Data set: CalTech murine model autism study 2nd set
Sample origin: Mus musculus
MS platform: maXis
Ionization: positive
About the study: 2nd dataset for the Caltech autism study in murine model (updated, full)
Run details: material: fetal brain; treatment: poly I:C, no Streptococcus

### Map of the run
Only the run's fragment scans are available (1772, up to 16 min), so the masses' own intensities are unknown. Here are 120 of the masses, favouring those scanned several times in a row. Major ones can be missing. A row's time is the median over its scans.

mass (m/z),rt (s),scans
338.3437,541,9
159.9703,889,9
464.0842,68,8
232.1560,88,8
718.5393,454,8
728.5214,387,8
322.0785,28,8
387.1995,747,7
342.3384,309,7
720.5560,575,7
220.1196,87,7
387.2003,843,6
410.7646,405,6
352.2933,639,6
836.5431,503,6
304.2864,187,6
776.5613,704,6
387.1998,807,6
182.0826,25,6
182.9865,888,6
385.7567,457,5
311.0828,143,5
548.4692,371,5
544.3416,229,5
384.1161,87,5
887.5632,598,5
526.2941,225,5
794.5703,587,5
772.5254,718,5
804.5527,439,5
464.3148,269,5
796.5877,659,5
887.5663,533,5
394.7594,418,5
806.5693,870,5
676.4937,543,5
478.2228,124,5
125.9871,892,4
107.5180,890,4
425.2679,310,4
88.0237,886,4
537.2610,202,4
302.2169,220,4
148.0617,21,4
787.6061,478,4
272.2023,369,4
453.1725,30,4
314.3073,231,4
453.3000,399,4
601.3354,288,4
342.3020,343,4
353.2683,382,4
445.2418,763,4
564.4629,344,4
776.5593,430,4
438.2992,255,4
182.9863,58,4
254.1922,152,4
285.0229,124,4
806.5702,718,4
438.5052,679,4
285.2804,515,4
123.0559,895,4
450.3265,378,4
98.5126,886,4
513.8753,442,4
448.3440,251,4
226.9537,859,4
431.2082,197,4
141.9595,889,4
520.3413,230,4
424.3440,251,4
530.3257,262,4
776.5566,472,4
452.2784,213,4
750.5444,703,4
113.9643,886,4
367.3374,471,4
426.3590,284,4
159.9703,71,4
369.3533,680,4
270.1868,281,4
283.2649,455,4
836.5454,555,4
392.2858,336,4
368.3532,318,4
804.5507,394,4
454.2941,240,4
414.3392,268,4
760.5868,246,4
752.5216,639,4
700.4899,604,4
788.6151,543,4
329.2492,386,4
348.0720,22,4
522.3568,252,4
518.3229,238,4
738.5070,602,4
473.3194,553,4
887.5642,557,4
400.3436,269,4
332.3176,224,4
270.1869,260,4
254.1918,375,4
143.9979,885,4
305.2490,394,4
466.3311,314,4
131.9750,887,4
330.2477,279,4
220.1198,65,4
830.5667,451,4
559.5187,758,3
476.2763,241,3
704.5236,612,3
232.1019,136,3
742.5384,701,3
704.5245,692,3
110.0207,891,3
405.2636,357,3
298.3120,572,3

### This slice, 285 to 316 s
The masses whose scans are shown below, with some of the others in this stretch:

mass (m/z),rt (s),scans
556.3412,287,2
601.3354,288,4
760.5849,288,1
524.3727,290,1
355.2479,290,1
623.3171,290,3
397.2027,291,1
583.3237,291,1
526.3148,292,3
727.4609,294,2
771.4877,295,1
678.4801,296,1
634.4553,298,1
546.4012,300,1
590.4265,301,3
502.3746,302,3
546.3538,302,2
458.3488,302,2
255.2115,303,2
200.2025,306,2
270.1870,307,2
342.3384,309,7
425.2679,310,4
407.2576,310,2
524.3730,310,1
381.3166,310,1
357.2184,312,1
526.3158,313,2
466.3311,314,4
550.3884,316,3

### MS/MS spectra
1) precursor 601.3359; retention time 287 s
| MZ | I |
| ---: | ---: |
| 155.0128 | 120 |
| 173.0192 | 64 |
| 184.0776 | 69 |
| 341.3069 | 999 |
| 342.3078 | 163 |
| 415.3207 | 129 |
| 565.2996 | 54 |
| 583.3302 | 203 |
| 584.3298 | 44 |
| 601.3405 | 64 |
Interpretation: Lipid LPI 18:0 (C27H53O12P, [M+H]+); chains and positions are not fixed. Estimated probability 0.91.
Assigned peaks: 601.3405 precursor; 583.3302 C27H52O11P+ loss of H2O; 341.3069 C21H41O3+

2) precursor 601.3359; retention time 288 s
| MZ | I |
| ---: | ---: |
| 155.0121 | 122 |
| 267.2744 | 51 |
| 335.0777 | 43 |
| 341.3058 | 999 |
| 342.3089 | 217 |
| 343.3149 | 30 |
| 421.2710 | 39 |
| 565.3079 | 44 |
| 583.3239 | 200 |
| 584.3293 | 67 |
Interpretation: Lipid LPI 18:0 (C27H53O12P, [M+H]+); chains and positions are not fixed. Estimated probability 0.94.
Assigned peaks: 583.3239 C27H52O11P+ loss of H2O; 341.3058 C21H41O3+; 335.0777 C9H20O11P+

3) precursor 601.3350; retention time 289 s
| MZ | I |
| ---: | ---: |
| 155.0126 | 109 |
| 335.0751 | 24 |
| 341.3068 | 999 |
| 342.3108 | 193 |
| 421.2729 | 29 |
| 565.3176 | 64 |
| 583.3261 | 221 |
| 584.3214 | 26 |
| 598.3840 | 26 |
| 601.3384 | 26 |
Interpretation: Lipid LPI 18:0 (C27H53O12P, [M+H]+); chains and positions are not fixed. Estimated probability 0.94.
Assigned peaks: 601.3384 precursor; 583.3261 C27H52O11P+ loss of H2O; 565.3176 C27H50O10P+ loss of 2 H2O; 341.3068 C21H41O3+

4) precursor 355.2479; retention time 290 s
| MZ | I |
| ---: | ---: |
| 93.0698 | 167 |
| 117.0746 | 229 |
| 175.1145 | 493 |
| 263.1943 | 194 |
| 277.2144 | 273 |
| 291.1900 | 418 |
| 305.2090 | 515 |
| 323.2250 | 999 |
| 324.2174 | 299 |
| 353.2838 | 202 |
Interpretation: Tentative composition C20H35O5+.

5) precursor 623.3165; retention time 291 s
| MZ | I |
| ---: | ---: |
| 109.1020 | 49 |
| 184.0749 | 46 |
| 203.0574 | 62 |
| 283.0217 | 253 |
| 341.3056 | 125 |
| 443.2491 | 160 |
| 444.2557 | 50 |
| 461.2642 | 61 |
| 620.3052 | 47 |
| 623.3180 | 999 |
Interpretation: Elutes with scan 1, and together they fit one molecule, C27H53O12P, as [M+H]+ there and [M+Na]+ here. That would make the ion C27H53NaO12P+.

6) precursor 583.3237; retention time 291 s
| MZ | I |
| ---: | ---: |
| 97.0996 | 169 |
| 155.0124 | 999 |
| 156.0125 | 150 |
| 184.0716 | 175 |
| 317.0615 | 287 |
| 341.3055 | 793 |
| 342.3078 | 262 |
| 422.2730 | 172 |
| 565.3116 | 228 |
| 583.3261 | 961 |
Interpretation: Comes out with scan 1, and together they fit one molecule, C27H53O12P, as [M+H]+ there and [M+H-H2O]+ here. Without that clue: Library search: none. Formula candidates: C29H47N2O10+ 0.17. Mass differences fit H2O to 565.3116.

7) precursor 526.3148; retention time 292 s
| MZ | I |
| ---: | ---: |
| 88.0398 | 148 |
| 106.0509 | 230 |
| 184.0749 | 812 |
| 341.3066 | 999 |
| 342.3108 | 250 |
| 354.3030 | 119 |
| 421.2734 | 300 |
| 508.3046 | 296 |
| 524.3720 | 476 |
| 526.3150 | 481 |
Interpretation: Lipid LPS 18:0 (C24H48NO9P, [M+H]+); chains and positions are not fixed. Estimated probability 0.92.
Assigned peaks: 526.3150 precursor; 508.3046 C24H47NO8P+ loss of H2O; 421.2734 C21H42O6P+; 354.3030 C21H40NO3+; 341.3066 C21H41O3+; 106.0509 C3H8NO3+; 88.0398 C3H6NO2+

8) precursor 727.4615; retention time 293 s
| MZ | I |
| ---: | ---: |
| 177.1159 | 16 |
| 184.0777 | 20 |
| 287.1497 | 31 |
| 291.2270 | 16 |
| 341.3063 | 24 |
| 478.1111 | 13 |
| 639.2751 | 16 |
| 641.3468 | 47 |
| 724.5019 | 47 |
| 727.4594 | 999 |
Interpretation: Tentative composition C37H68NaO12+. This ion alone may not settle the call.

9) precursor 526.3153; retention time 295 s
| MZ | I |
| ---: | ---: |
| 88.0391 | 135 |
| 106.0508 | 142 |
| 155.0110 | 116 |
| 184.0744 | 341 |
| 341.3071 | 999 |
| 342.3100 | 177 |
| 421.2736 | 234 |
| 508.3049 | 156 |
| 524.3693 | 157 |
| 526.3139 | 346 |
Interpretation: Lipid LPS 18:0 (C24H48NO9P, [M+H]+); chains and positions are not fixed. Estimated probability 0.91.
Assigned peaks: 526.3139 precursor; 508.3049 C24H47NO8P+ loss of H2O; 421.2736 C21H42O6P+; 341.3071 C21H41O3+; 184.0744 C5H15NO4P+; 155.0110 C3H8O5P+; 106.0508 C3H8NO3+; 88.0391 C3H6NO2+

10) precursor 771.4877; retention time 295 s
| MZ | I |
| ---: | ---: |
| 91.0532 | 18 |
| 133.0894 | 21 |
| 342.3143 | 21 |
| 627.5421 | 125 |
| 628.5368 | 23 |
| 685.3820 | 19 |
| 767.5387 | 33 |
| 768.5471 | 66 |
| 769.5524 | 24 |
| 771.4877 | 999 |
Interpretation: Tentative composition C39H72NaO13+. This ion alone may not settle the call.

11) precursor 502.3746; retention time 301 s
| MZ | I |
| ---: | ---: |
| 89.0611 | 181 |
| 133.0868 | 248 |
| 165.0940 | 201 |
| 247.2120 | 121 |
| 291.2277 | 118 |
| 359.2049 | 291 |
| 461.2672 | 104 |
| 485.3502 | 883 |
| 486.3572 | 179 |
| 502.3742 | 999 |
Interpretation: Ion C27H52NO7+, likely [M+NH4]+ of C27H48O7; structure open. Estimated probability 0.84.
Candidates for C27H48O7 [M+NH4]+, with the chance of each: CCCCCCC(C)(C)c1ccc(OCCOCCOCCOCCOCCOCCO)cc1: 13%; CCCCCCCCCc1ccc(OCCOCCOCCOCCOCCOCCO)cc1: 12%; none of these: 75%
Assigned peaks: 502.3742 precursor; 485.3502 C27H49O7+ loss of NH3; 359.2049 C18H31O7+

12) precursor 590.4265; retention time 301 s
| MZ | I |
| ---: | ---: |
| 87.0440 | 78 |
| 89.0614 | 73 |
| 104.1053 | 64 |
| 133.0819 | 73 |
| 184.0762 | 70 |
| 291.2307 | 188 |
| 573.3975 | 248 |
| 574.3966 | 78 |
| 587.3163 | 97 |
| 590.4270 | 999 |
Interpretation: Tentative composition C31H60NO9+.

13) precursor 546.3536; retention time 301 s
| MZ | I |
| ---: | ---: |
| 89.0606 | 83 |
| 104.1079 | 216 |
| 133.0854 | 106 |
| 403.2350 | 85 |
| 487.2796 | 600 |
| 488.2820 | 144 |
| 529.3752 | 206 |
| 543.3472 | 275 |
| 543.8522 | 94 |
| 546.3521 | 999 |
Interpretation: A weak lead: LPC 18:0, C26H54NO7P, [M+Na]+. Estimated probability 0.67.
Assigned peaks: 546.3521 precursor; 487.2796 C23H45NaO7P+ loss of C3H9N; 104.1079 C5H14NO+

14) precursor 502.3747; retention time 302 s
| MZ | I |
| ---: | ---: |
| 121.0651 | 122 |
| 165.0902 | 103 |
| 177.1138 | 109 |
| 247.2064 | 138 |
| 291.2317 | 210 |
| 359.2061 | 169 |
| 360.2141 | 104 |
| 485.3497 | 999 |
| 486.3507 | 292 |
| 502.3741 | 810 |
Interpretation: Ion C27H52NO7+, likely [M+NH4]+ of C27H48O7; structure open. A better scan would help confirm this. Estimated probability 0.84.
Candidates for C27H48O7 [M+NH4]+, with the chance of each: CCCCCCC(C)(C)c1ccc(OCCOCCOCCOCCOCCOCCO)cc1: 11%; CCCCCCCCCc1ccc(OCCOCCOCCOCCOCCOCCO)cc1: 10%; none of these: 79%
Assigned peaks: 502.3741 precursor; 485.3497 C27H49O7+ loss of NH3; 359.2061 C18H31O7+; 247.2064 C17H27O+; 165.0902 C10H13O2+; 121.0651 C8H9O+

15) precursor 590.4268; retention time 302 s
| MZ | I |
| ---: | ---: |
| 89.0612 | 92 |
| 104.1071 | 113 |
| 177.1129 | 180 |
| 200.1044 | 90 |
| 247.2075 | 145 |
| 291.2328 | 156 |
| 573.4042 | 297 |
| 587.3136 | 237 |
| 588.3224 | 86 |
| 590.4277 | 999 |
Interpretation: Tentative composition C31H60NO9+. Estimated probability 0.65.
Assigned peaks: 590.4277 precursor; 573.4042 C31H57O9+ loss of NH3; 291.2328 C19H31O2+; 247.2075 C17H27O+

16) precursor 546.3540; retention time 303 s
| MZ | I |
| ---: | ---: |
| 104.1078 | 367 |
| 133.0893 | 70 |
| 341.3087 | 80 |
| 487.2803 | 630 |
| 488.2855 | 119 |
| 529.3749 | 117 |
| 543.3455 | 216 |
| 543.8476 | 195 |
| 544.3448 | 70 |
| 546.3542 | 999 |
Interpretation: Likely the lipid LPC 18:0 (C26H54NO7P, [M+Na]+). Estimated probability 0.83.
Assigned peaks: 546.3542 precursor; 487.2803 C23H45NaO7P+ loss of C3H9N; 341.3087 C21H41O3+; 104.1078 C5H14NO+

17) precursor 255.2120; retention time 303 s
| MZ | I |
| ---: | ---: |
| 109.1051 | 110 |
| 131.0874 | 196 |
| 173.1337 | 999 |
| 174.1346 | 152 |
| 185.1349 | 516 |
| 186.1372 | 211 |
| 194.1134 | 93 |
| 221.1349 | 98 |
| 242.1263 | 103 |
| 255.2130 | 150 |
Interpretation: The ion is C19H27+. A better scan would help confirm this. Estimated probability 0.97.
Candidates, with the chance of each: 18-Norabieta-8,11,13-trien-4-ol, CC(C)c1ccc2c(c1)CCC1C(C)(O)CCCC21C as [M+H-H2O]+: 28%; CC1=CCCC2(C)c3ccc(C(C)C)cc3CCC12 as [M+H]+ (in silico): 5%; CC1=CCC2(C)c3ccc(C(C)C)cc3CCC2C1 as [M+H]+: 3%; none of these: 64%
Assigned peaks: 255.2130 precursor; 185.1349 C14H17+ loss of C5H10; 173.1337 C13H17+ loss of C6H10; 131.0874 C10H11+

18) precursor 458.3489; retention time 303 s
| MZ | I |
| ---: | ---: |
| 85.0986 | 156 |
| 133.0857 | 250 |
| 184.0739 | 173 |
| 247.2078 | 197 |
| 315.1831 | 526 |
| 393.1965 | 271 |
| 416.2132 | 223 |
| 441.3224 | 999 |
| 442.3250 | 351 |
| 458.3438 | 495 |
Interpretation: Ion C25H48NO6+, likely [M+NH4]+ of C25H44O6; structure open. A better scan would help confirm this. Estimated probability 0.92.
Candidates for C25H44O6 [M+NH4]+, with the chance of each: CCCCCCC(C)(C)c1ccc(OCCOCCOCCOCCOCCO)cc1: 45%; CCCCCCCCCc1ccc(OCCOCCOCCOCCOCCO)cc1: 5%; CCC(C)CCC(CC)c1ccc(OCCOCCOCCOCCOCCO)cc1: 3%; CCCCCC(C)(CC)c1ccc(OCCOCCOCCOCCOCCO)cc1: 3%; none of these: 44%
Assigned peaks: 441.3224 C25H45O6+ loss of NH3; 315.1831 C16H27O6+; 247.2078 C17H27O+

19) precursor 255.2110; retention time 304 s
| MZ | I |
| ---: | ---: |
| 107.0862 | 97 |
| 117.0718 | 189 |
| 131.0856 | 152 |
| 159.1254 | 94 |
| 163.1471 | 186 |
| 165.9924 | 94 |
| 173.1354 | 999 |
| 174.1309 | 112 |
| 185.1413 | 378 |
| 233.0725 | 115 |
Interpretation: The ion is C19H27+. A better scan would help confirm this. Estimated probability 0.97.
Candidates, with the chance of each: 18-Norabieta-8,11,13-trien-4-ol, CC(C)c1ccc2c(c1)CCC1C(C)(O)CCCC21C as [M+H-H2O]+: 28%; CC1=CCCC2(C)c3ccc(C(C)C)cc3CCC12 as [M+H]+ (in silico): 5%; CC1=CCC2(C)c3ccc(C(C)C)cc3CCC2C1 as [M+H]+: 3%; none of these: 64%
Assigned peaks: 173.1354 C13H17+ loss of C6H10; 131.0856 C10H11+; 117.0718 C9H9+; 107.0862 C8H11+

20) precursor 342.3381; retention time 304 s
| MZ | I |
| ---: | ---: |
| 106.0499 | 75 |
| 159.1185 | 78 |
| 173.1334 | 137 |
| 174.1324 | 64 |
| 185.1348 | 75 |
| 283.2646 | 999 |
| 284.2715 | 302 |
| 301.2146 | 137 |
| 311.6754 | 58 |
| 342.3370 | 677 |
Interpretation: Tentative composition C21H44NO2+. Estimated probability 0.62.
Assigned peaks: 342.3370 precursor; 283.2646 C18H35O2+ loss of C3H9N

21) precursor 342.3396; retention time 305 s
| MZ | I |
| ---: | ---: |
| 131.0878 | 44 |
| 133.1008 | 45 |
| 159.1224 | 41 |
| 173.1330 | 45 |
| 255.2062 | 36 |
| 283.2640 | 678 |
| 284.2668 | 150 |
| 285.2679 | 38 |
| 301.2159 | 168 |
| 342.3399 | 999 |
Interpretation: Tentative composition C21H44NO2+. A better scan would help confirm this. Estimated probability 0.76.
Assigned peaks: 342.3399 precursor; 283.2640 C18H35O2+ loss of C3H9N; 133.1008 C10H13+

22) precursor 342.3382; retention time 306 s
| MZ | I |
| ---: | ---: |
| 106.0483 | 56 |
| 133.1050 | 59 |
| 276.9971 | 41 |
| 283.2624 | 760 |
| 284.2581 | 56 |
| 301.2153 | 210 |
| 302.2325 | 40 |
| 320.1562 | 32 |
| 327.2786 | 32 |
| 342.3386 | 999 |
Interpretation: Tentative composition C21H44NO2+. Estimated probability 0.62.
Assigned peaks: 342.3386 precursor; 284.2581 C17H34NO2+ loss of C4H10; 283.2624 C18H35O2+ loss of C3H9N

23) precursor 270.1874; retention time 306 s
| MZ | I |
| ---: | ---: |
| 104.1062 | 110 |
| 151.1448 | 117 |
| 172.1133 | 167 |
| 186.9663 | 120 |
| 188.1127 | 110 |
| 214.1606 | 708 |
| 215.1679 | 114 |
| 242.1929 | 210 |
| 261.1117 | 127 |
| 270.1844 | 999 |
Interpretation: Tentative composition C18H24NO+.

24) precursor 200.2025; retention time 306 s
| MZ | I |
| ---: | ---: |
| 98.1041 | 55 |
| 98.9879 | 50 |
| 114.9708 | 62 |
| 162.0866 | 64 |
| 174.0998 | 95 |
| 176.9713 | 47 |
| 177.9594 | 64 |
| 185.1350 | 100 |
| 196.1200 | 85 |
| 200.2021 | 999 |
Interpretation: Tentative composition C12H26NO+. A better scan would help confirm this.

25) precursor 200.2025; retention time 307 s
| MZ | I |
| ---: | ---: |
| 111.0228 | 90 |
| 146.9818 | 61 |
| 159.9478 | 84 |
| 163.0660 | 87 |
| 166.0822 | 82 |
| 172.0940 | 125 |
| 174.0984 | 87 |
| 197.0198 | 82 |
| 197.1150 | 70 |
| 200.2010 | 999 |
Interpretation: Tentative composition C12H26NO+. A better scan would help confirm this.

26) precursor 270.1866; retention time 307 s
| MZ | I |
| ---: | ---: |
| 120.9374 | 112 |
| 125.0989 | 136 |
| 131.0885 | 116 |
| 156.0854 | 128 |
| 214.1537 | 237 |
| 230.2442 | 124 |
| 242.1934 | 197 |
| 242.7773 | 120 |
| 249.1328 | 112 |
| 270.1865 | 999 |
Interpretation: Tentative composition C18H24NO+. A better scan would help confirm this. Much of the strong signal is not assigned to this ion.

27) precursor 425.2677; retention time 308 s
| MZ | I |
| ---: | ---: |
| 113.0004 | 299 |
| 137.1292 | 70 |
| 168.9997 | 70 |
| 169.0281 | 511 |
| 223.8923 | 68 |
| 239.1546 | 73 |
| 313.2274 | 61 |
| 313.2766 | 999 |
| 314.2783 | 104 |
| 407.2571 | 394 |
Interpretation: [M+H]+ of C20H41O7P; a weak lead is CCCCCCCCCCCCCCCC(=O)OCC(O)COP(=O)(O)OC or something close to it. Estimated probability 0.52. Class: Glycerophospholipids.
Candidates for C20H41O7P [M+H]+, with the chance of each: CCCCCCCCCCCCCCCC(=O)OCC(O)COP(=O)(O)OC: 42%; CCCCCCCCCCCCCCCC(=O)OC(CO)COP(=O)(O)OC (in silico): 4%; none of these: 54%
Assigned peaks: 407.2571 C20H40O6P+ loss of H2O; 313.2766 C19H37O3+; 113.0004 CH6O4P+

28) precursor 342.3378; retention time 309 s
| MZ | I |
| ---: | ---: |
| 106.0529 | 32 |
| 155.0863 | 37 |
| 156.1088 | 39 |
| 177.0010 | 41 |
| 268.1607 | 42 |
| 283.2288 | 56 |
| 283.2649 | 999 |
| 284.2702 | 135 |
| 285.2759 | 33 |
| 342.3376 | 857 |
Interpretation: Tentative composition C21H44NO2+. A better scan would help confirm this. Estimated probability 0.80.
Assigned peaks: 342.3376 precursor; 283.2649 C18H35O2+ loss of C3H9N

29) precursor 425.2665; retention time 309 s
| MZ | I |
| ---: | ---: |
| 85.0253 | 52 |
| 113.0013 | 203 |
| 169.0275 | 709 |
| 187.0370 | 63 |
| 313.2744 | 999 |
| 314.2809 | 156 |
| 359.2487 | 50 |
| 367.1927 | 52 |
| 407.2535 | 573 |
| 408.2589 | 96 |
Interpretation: [M+H]+ of C20H41O7P; a weak lead is CCCCCCCCCCCCCCCC(=O)OCC(O)COP(=O)(O)OC or something close to it. Estimated probability 0.52. Class: Glycerophospholipids.
Candidates for C20H41O7P [M+H]+, with the chance of each: CCCCCCCCCCCCCCCC(=O)OCC(O)COP(=O)(O)OC: 43%; CCCCCCCCCCCCCCCC(=O)OC(CO)COP(=O)(O)OC (in silico): 4%; none of these: 53%
Assigned peaks: 407.2535 C20H40O6P+ loss of H2O; 367.1927 C16H32O7P+ loss of C4H10; 313.2744 C19H37O3+; 187.0370 C4H12O6P+; 113.0013 CH6O4P+

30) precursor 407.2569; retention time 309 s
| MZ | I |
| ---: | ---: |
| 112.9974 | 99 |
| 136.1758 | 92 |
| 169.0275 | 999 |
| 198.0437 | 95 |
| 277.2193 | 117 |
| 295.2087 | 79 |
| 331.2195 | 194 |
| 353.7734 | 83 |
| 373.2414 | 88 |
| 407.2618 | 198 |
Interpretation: Appears at about the same time as scan 27, and the two masses fit one molecule, C20H41O7P, as [M+H]+ there and [M+H-H2O]+ here. So this ion is probably C20H40O6P+.
Assigned peaks: 407.2618 precursor; 277.2193 C18H29O2+

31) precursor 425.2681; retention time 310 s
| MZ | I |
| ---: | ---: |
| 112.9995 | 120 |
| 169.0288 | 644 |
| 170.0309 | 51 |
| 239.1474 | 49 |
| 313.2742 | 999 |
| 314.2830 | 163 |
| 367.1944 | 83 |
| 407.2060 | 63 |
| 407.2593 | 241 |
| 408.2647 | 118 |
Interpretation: [M+H]+ of C20H41O7P; a weak lead is CCCCCCCCCCCCCCCC(=O)OCC(O)COP(=O)(O)OC or something close to it. Estimated probability 0.52.
Candidates for C20H41O7P [M+H]+, with the chance of each: CCCCCCCCCCCCCCCC(=O)OCC(O)COP(=O)(O)OC: 42%; CCCCCCCCCCCCCCCC(=O)OC(CO)COP(=O)(O)OC (in silico): 4%; none of these: 54%
Assigned peaks: 407.2593 C20H40O6P+ loss of H2O; 367.1944 C16H32O7P+ loss of C4H10; 313.2742 C19H37O3+; 112.9995 CH6O4P+

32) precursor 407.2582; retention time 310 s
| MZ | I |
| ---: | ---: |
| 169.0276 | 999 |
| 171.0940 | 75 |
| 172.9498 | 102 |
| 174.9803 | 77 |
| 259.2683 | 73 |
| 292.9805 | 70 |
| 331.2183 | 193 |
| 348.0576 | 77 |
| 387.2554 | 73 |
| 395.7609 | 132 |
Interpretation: Appears at about the same time as scan 27, and together they fit one molecule, C20H41O7P, as [M+H]+ there and [M+H-H2O]+ here. That would make the ion C20H40O6P+.

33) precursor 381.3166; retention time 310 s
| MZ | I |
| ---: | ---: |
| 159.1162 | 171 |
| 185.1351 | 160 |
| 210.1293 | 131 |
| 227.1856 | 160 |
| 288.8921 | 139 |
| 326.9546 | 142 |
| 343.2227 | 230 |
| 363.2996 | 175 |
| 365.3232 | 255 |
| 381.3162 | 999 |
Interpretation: Tentative composition C22H41N2O3+. A better scan would help confirm this.

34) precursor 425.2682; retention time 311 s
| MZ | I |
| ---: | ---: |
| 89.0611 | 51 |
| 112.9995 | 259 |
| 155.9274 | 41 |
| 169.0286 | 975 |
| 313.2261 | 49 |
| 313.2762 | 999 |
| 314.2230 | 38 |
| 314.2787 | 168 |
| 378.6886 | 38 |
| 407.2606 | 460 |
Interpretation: [M+H]+ of C20H41O7P; a weak lead is CCCCCCCCCCCCCCCC(=O)OCC(O)COP(=O)(O)OC or something close to it. Estimated probability 0.52. Class: Glycerophospholipids.
Candidates for C20H41O7P [M+H]+, with the chance of each: CCCCCCCCCCCCCCCC(=O)OCC(O)COP(=O)(O)OC: 43%; CCCCCCCCCCCCCCCC(=O)OC(CO)COP(=O)(O)OC (in silico): 4%; none of these: 53%
Assigned peaks: 407.2606 C20H40O6P+ loss of H2O; 313.2762 C19H37O3+; 112.9995 CH6O4P+; 89.0611 C4H9O2+

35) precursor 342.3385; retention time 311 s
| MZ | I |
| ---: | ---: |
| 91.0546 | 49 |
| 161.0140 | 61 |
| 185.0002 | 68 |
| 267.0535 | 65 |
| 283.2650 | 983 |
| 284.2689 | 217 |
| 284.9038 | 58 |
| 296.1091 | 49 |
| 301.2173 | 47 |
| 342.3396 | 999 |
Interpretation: Tentative composition C21H44NO2+. Estimated probability 0.57.
Candidates for C21H44NO2 [M]+, with the chance of each: hexadecanoylcholine, CCCCCCCCCCCCCCCC(=O)OCC[N+](C)(C)C: 21%; none of these: 79%
Assigned peaks: 342.3396 precursor; 283.2650 C18H35O2+ loss of C3H9N; 91.0546 C7H7+

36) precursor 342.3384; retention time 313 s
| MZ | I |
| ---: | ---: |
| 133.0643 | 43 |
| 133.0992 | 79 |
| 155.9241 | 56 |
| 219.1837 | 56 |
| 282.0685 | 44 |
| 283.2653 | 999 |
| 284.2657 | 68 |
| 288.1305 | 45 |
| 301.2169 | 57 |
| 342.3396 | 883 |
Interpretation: Tentative composition C21H44NO2+. Estimated probability 0.68.
Assigned peaks: 342.3396 precursor; 283.2653 C18H35O2+ loss of C3H9N

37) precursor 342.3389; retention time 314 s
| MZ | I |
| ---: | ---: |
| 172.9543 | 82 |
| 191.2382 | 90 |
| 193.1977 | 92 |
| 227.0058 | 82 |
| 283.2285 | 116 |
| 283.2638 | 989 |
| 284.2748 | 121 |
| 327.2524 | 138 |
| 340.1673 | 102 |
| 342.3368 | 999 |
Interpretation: Tentative composition C21H44NO2+. Estimated probability 0.59.
Assigned peaks: 342.3368 precursor; 283.2638 C18H35O2+ loss of C3H9N

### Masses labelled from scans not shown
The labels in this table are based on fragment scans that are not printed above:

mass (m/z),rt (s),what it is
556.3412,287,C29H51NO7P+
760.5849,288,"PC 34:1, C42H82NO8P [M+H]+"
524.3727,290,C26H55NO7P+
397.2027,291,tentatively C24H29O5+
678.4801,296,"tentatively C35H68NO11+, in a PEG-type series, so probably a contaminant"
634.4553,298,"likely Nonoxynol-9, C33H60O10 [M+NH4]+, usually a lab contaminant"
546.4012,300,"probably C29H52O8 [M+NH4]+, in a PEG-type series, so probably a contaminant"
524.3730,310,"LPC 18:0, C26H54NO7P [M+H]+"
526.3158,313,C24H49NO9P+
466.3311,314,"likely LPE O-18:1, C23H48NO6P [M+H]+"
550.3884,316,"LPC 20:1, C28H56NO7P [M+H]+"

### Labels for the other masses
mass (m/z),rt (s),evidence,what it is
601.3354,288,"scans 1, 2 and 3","LPI 18:0, C27H53O12P [M+H]+"
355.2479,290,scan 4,tentatively C20H35O5+
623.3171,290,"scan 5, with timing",probably [M+Na]+ of the molecule that gives 601.3354 (LPI 18:0)
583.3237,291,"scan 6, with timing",probably [M+H-H2O]+ of the molecule that gives 601.3354 (LPI 18:0)
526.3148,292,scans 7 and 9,"LPS 18:0, C24H48NO9P [M+H]+"
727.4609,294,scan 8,tentatively C37H68NaO12+
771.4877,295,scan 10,tentatively C39H72NaO13+
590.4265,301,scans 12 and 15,"tentatively C31H60NO9+, in a PEG-type series, so probably a contaminant"
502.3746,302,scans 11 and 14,"probably C27H48O7 [M+NH4]+, in a PEG-type series, so probably a contaminant"
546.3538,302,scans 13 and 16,"likely LPC 18:0, C26H54NO7P [M+Na]+"
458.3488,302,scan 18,"probably C25H44O6 [M+NH4]+, in a PEG-type series, so probably a contaminant"
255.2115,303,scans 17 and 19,probably C19H27+
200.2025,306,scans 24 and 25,tentatively C12H26NO+
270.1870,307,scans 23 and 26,tentatively C18H24NO+
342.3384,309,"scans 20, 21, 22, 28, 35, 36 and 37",tentatively C21H44NO2+
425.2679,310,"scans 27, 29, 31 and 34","tentatively CCCCCCCCCCCCCCCC(=O)OCC(O)COP(=O)(O)OC or an isomer, C20H41O7P [M+H]+"
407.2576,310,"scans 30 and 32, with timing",probably [M+H-H2O]+ of the molecule that gives 425.2679 (tentatively CCCCCCCCCCCCCCCC(=O)OCC(O)COP(=O)(O)OC or an isomer)
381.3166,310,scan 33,tentatively C22H41N2O3+
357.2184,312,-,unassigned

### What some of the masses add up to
- At 288 s, 3 masses probably come from one molecule, LPI 18:0 (C27H53O12P): 601.3354 [M+H]+, 623.3171 [M+Na]+ and 583.3237 [M+H-H2O]+.
- At 310 s, 2 masses probably come from one molecule, tentatively CCCCCCCCCCCCCCCC(=O)OCC(O)COP(=O)(O)OC or an isomer (C20H41O7P): 425.2679 [M+H]+ and 407.2576 [M+H-H2O]+.